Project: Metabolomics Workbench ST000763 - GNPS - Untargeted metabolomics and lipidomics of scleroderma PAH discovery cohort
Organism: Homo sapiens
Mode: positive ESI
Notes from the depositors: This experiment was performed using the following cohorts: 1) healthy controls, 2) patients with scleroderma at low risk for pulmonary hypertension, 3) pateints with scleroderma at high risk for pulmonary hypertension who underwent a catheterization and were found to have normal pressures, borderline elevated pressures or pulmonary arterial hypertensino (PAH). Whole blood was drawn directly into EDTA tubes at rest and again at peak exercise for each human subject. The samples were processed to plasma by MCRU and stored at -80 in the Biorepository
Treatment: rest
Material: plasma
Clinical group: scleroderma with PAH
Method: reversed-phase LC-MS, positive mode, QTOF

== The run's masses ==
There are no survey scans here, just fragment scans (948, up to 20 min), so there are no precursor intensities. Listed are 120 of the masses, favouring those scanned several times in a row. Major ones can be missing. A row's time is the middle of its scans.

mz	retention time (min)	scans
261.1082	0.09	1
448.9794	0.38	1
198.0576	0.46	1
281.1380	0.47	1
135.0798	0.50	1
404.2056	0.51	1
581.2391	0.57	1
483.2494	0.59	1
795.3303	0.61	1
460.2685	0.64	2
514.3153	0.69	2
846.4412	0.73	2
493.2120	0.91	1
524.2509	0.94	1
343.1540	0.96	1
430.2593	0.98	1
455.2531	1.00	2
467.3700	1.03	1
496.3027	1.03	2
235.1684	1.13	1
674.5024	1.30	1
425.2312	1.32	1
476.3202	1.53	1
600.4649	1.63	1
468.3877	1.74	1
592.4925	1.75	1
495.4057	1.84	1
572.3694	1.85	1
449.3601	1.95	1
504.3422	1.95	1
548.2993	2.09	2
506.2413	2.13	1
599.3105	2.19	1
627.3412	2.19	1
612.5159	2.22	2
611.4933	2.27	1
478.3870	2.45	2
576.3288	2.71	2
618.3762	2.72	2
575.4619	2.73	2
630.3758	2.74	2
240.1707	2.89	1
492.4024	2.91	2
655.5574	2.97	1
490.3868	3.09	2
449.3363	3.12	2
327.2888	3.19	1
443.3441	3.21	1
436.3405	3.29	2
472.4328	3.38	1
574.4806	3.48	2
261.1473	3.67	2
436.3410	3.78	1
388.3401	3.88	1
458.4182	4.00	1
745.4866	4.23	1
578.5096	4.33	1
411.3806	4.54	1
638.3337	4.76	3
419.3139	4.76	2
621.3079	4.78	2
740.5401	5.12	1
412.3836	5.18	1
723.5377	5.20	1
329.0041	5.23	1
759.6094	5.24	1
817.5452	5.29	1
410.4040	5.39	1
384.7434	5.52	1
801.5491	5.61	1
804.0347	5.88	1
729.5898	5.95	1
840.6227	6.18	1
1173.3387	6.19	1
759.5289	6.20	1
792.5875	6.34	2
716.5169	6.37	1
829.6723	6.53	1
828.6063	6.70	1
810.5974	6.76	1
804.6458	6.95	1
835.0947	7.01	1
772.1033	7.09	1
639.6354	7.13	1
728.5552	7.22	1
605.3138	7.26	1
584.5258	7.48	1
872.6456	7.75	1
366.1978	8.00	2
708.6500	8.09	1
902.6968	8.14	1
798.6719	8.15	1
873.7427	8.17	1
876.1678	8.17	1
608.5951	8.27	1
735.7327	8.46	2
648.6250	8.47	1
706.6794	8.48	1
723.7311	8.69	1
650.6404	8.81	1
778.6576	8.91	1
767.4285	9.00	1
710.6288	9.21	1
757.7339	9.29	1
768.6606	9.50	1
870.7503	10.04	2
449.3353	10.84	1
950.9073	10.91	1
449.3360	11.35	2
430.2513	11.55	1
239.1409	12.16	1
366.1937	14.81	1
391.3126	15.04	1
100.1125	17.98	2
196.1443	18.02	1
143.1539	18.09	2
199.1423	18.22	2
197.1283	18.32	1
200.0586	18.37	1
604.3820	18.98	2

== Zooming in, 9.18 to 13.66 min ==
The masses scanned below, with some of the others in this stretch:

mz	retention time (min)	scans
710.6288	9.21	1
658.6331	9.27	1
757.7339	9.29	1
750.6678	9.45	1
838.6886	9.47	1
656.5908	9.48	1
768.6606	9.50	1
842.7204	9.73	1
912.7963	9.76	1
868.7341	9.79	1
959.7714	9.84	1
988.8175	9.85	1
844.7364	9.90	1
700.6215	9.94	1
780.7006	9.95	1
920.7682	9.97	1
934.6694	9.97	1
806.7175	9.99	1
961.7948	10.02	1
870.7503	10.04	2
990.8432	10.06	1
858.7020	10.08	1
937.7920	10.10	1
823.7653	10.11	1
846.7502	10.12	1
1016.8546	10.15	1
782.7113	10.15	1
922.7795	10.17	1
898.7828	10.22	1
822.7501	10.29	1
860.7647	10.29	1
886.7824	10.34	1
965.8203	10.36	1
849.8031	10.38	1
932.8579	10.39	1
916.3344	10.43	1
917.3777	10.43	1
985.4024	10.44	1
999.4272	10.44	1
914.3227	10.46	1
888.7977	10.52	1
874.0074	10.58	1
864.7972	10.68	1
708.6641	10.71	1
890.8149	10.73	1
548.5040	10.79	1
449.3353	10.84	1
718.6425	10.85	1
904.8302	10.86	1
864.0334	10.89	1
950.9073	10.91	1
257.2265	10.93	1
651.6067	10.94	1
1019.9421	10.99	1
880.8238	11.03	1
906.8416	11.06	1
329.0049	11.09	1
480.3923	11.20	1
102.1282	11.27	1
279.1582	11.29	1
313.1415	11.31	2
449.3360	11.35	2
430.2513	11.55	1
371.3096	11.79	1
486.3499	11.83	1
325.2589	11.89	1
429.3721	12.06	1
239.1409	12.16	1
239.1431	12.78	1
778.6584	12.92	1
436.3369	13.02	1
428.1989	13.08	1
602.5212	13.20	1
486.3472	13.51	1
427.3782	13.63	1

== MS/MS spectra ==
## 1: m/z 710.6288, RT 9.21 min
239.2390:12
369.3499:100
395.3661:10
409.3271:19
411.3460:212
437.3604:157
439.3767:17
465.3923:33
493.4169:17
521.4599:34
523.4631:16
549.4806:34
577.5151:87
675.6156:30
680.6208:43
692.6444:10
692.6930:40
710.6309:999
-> Ion formula C43H84NO6+; adduct and structure open. Class: Glycerolipids.
Assigned peaks:
  m/z 710.6309 C43H84NO6+ (precursor)
  m/z 680.6208 C42H82NO5+
  m/z 675.6156 C43H81NO4+•
  m/z 577.5151 C37H69O4+
  m/z 521.4599 C33H61O4+
  m/z 465.3923 C29H53O4+
  m/z 439.3767 C27H51O4+
  m/z 437.3604 C27H49O4+
  m/z 411.3460 C25H47O4+
  m/z 369.3499 C27H45+

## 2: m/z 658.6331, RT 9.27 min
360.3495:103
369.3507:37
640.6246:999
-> Precursor loses H2O to 640.6246. Formula candidates: C40H84NO5+, score 0.87. The first would be C40H83NO5 as [M+H]+. Under C40H84NO5+: fragment formulas: 640.6246 C40H82NO4+, 360.3495 C21H46NO3+. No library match.

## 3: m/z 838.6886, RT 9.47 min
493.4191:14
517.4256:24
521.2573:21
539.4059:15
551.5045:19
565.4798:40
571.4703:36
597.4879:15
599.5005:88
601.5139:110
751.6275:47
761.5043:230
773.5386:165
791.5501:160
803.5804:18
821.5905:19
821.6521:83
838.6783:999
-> Best ion formula, uncertain: C53H92NO6+.

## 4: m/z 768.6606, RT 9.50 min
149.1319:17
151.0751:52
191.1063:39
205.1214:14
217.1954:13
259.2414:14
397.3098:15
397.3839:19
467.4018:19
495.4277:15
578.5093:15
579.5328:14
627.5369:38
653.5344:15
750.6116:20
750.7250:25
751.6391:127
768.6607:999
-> Best ion formula, uncertain: C53H86NO2+. This scan alone may not settle the call.
Assigned peaks:
  m/z 768.6607 C53H86NO2+ (precursor)
  m/z 751.6391 C53H83O2+
  m/z 627.5369 C44H69NO+•
  m/z 578.5093 C40H66O2+•
  m/z 397.3839 C29H49+
  m/z 397.3098 C27H41O2+
  m/z 259.2414 C19H31+
  m/z 217.1954 C16H25+
  m/z 205.1214 C13H17O2+
  m/z 191.1063 C12H15O2+
  m/z 151.0751 C9H11O2+
  m/z 149.1319 C11H17+

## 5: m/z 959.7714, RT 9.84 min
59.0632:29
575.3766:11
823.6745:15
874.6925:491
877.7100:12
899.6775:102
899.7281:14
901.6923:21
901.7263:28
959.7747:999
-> Best ion formula, uncertain: C61H103N2O6+. This ion alone may not settle the call.
Assigned peaks:
  m/z 959.7747 C61H103N2O6+ (precursor)
  m/z 901.7263 C59H97O6+
  m/z 874.6925 C56H92NO6+

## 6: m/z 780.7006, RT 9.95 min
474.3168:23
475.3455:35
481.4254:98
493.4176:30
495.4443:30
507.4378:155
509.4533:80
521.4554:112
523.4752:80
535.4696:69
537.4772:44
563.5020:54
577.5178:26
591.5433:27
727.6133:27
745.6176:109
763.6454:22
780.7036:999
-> Ion formula C48H94NO6+; adduct and structure open. Class: Glycerolipids.
Assigned peaks:
  m/z 780.7036 C48H94NO6+ (precursor)
  m/z 577.5178 C37H69O4+
  m/z 563.5020 C36H67O4+
  m/z 535.4696 C34H63O4+
  m/z 523.4752 C33H63O4+
  m/z 521.4554 C33H61O4+
  m/z 509.4533 C32H61O4+
  m/z 507.4378 C32H59O4+
  m/z 495.4443 C31H59O4+
  m/z 481.4254 C30H57O4+

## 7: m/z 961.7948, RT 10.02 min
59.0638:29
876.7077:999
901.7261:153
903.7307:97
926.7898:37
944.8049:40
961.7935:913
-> Best ion formula, uncertain: C61H105N2O6+. This ion alone may not settle the call.
Assigned peaks:
  m/z 961.7935 C61H105N2O6+ (precursor)
  m/z 901.7261 C59H97O6+
  m/z 876.7077 C56H94NO6+

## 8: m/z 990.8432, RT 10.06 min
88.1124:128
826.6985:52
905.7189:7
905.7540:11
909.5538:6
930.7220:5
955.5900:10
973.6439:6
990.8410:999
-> Best ion formula, uncertain: C64H112NO6+.
Assigned peaks:
  m/z 990.8410 C64H112NO6+ (precursor)
  m/z 905.7540 C59H101O6+
  m/z 826.6985 C53H94O6+•

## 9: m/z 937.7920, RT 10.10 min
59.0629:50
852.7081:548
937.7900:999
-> Best ion formula, uncertain: C59H105N2O6+. This ion alone may not settle the call.
Assigned peaks:
  m/z 937.7900 C59H105N2O6+ (precursor)
  m/z 852.7081 C54H94NO6+

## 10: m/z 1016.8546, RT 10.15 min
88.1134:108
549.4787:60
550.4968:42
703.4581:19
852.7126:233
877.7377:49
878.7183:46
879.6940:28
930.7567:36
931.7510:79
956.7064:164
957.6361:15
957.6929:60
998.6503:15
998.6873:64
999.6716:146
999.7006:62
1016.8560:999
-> Best ion formula, uncertain: C66H112NO6+. The selected precursor is its M+2 isotope peak.

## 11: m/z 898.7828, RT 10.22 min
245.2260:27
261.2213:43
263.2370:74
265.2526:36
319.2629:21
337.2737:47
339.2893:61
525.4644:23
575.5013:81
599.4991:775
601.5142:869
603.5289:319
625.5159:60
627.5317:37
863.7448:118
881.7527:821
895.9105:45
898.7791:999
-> Ion formula C57H104NO6+; adduct and structure open.

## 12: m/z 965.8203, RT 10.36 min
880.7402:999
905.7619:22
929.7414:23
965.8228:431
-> Best ion formula, uncertain: C61H109N2O6+. This ion alone may not settle the call.
Assigned peaks:
  m/z 965.8228 C61H109N2O6+ (precursor)
  m/z 880.7402 C56H98NO6+

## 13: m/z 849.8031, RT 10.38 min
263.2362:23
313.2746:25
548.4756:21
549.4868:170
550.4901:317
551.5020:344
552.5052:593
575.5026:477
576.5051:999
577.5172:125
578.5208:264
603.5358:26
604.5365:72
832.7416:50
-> Best ion formula, uncertain: C53H105N2O5+. This ion alone may not settle the call. Much of the strong signal is not assigned to this ion.

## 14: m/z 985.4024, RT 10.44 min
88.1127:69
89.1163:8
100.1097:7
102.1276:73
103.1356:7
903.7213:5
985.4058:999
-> Small ions: 102.1276 C6H16N+, 88.1127 C5H14N+. No confident formula. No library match.

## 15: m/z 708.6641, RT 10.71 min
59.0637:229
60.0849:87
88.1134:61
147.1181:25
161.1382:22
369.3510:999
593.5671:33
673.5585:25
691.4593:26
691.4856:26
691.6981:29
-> CE 21:2, C48H82O2, [M+NH4]+; cholesteryl ester by its class-specific fragments.
Assigned peaks:
  m/z 369.3510 C27H45+

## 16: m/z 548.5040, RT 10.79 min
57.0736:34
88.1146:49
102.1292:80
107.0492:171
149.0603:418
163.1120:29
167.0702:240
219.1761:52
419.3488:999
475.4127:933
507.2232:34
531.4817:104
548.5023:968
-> Ion formula C35H66NO3+; adduct and structure open. Class: Fatty Acyls.
Assigned peaks:
  m/z 548.5023 C35H66NO3+ (precursor)
  m/z 475.4127 C31H55O3+
  m/z 167.0702 C9H11O3+
  m/z 149.0603 C9H9O2+
  m/z 107.0492 C7H7O+

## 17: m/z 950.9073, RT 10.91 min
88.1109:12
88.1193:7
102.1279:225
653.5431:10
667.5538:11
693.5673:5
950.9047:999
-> Best ion formula, uncertain: C60H120NO6+.

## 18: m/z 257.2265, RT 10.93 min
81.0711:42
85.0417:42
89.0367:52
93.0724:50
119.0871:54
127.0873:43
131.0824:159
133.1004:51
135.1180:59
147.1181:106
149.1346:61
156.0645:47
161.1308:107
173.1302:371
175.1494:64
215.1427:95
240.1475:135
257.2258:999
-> Best ion formula, uncertain: C19H29+. This scan alone may not settle the call.

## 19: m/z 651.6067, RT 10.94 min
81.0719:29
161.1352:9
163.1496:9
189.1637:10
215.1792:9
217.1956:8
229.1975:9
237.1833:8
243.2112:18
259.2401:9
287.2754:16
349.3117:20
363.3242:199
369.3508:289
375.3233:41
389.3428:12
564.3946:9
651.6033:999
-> Tentatively the lipid CE 18:1 (C45H78O2, [M+H]+).
Assigned peaks:
  m/z 651.6033 C45H79O2+ (precursor)
  m/z 389.3428 C26H45O2+
  m/z 375.3233 C25H43O2+
  m/z 369.3508 C27H45+
  m/z 363.3242 C24H43O2+
  m/z 349.3117 C23H41O2+
  m/z 287.2754 C21H35+
  m/z 243.2112 C18H27+

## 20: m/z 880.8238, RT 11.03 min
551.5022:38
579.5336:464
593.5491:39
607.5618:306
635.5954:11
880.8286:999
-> C55H110NO6+; most likely C55H106O6 as [M+NH4]+. No structure assigned. Class: Glycerolipids.
Assigned peaks:
  m/z 880.8286 C55H110NO6+ (precursor)
  m/z 607.5618 C39H75O4+
  m/z 593.5491 C38H73O4+
  m/z 579.5336 C37H71O4+
  m/z 551.5022 C35H67O4+

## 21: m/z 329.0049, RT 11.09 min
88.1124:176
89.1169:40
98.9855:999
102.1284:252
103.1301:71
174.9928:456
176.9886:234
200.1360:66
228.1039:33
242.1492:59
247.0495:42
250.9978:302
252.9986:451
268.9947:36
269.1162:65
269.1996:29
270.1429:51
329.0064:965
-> Small ions: 102.1284 C6H16N+, 88.1124 C5H14N+. No confident formula. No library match.

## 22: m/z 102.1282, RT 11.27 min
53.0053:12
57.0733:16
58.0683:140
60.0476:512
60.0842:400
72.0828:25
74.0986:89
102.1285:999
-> Best ion formula, uncertain: C6H16N+. Much of the strong signal is not assigned to this ion.

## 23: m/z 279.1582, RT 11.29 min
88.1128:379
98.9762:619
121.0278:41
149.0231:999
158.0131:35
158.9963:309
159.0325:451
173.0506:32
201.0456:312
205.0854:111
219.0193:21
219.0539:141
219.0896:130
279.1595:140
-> Likely calcium adduct ion: CaC10H27N2O4+.

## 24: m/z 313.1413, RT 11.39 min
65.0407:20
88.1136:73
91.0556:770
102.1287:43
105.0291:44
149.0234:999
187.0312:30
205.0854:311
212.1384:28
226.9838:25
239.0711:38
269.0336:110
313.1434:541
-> Likely Benzyl butyl phthalate, CCCCOC(=O)c1ccccc1C(=O)OCc1ccccc1 or a close isomer (C19H20O4, [M+H]+). This scan alone may not settle the call.
Assigned peaks:
  m/z 313.1434 C19H21O4+ (precursor)
  m/z 205.0854 C12H13O3+
  m/z 149.0234 C8H5O3+

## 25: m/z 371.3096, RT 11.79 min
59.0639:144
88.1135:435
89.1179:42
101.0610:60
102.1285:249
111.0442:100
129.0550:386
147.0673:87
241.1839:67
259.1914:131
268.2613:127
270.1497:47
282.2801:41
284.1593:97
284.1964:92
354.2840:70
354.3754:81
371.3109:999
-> Precursor loses NH3 to 354.2840. Small ions: 102.1285 C6H16N+. No confident formula. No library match.

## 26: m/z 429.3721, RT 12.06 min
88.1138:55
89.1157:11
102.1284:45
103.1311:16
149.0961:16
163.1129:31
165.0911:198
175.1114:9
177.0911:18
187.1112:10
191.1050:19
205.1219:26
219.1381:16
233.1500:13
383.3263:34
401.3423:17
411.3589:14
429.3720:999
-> Ion formula C29H49O2+; adduct and structure open. This scan alone may not settle the call.
Assigned peaks:
  m/z 429.3720 C29H49O2+ (precursor)
  m/z 401.3423 C27H45O2+
  m/z 219.1381 C14H19O2+
  m/z 205.1219 C13H17O2+
  m/z 187.1112 C13H15O+
  m/z 177.0911 C11H13O2+
  m/z 175.1114 C12H15O+
  m/z 165.0911 C10H13O2+
  m/z 163.1129 C11H15O+
  m/z 149.0961 C10H13O+
Candidates for C29H48O2 [M+H]+, with the chance of each:
  0.24 Cc1c(C)c2c(c(C)c1O)C=CC(C)(CCCC(C)CCCC(C)CCCC(C)C)O2
  0.04 C=C(C)C(CCC(C)CCCC(C)C)CCC1(C)CCc2c(C)c(O)c(C)c(C)c2O1
  0.72 not listed

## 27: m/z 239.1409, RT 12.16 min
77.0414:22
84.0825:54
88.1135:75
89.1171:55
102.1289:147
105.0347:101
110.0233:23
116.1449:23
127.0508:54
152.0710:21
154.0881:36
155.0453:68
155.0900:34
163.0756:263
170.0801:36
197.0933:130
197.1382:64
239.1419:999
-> Small ions: 102.1289 C6H16N+. No confident formula. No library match.

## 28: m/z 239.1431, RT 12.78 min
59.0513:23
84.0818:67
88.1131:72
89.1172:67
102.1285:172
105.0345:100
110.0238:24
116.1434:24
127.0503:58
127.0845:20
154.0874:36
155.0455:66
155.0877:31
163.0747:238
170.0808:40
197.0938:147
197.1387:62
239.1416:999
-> Small ions: 116.1434 C7H18N+, 102.1285 C6H16N+, 88.1131 C5H14N+. No confident formula. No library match.

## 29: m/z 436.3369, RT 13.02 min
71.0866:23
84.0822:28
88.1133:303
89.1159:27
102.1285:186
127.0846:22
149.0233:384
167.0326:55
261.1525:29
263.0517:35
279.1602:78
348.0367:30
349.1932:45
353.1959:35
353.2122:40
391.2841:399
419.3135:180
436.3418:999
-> Ion formula C26H46NO4+; adduct and structure open. Class: Benzene and substituted derivatives. This scan alone may not settle the call.
Assigned peaks:
  m/z 436.3418 C26H46NO4+ (precursor)
  m/z 419.3135 C26H43O4+
  m/z 391.2841 C24H39O4+
  m/z 279.1602 C16H23O4+
  m/z 149.0233 C8H5O3+
  m/z 71.0866 C5H11+

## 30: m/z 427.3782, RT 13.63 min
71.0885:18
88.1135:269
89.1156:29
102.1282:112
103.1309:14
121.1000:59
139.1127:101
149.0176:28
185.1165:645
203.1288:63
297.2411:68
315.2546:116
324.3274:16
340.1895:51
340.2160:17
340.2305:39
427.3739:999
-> Small ions: 139.1127 C9H15O+, 102.1282 C6H16N+. No confident formula. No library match.

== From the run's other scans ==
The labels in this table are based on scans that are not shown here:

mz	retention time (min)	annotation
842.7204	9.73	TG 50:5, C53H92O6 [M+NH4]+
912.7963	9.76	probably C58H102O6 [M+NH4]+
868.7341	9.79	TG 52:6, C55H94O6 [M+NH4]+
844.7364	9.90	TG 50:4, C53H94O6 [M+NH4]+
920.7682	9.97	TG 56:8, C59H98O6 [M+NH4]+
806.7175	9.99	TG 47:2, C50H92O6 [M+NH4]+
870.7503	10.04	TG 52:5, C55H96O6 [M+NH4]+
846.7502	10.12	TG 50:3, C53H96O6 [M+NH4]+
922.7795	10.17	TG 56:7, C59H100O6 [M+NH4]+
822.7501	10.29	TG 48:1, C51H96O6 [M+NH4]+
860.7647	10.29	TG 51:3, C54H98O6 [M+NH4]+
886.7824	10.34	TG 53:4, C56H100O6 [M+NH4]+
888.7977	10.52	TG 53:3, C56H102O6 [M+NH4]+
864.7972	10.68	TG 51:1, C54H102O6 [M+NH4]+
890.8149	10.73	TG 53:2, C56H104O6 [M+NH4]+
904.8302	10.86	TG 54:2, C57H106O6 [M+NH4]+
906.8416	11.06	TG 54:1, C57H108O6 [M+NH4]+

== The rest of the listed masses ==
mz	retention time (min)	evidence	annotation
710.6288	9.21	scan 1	C43H84NO6+
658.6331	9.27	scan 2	no label
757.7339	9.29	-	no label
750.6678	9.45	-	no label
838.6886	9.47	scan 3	tentatively C53H92NO6+
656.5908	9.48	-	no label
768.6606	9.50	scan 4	tentatively C53H86NO2+
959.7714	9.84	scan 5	tentatively C61H103N2O6+
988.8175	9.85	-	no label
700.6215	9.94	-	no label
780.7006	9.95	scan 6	C48H94NO6+
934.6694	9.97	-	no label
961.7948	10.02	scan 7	tentatively C61H105N2O6+
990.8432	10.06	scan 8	tentatively C64H112NO6+
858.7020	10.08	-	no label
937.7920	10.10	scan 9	tentatively C59H105N2O6+
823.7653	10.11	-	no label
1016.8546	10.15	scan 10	perhaps an isotope peak of C66H112NO6+
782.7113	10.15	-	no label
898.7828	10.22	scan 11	probably C57H104NO6+
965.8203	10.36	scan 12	tentatively C61H109N2O6+
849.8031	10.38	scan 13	tentatively C53H105N2O5+ (the spectrum may be mixed)
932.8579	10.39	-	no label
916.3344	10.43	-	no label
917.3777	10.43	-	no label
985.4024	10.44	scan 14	no label
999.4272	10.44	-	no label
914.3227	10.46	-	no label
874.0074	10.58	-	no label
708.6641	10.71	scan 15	CE 21:2, C48H82O2 [M+NH4]+
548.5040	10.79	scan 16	C35H66NO3+
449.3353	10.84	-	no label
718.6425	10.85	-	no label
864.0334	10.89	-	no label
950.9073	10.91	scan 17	tentatively C60H120NO6+
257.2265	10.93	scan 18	tentatively C19H29+
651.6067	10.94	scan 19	tentatively CE 18:1, C45H78O2 [M+H]+
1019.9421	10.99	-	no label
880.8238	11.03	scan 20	probably C55H106O6 [M+NH4]+
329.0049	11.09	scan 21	no label
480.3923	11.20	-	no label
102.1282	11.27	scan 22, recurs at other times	tentatively C6H16N+ (the spectrum may be mixed) (perhaps background, or a peak's tail)
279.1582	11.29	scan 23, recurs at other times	probably a calcium adduct ion (perhaps background, or a peak's tail)
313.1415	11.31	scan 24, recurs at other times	likely Benzyl butyl phthalate or an isomer, C19H20O4 [M+H]+, usually a lab contaminant (perhaps background, or a peak's tail)
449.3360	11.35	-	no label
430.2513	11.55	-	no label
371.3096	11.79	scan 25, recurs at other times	no label (perhaps background, or a peak's tail)
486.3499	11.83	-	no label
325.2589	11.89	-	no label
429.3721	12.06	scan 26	probably C29H49O2+
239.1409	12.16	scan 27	no label
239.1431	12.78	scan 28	no label
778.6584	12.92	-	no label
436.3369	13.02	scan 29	probably C26H46NO4+
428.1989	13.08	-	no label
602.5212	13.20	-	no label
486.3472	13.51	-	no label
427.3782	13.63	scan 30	no label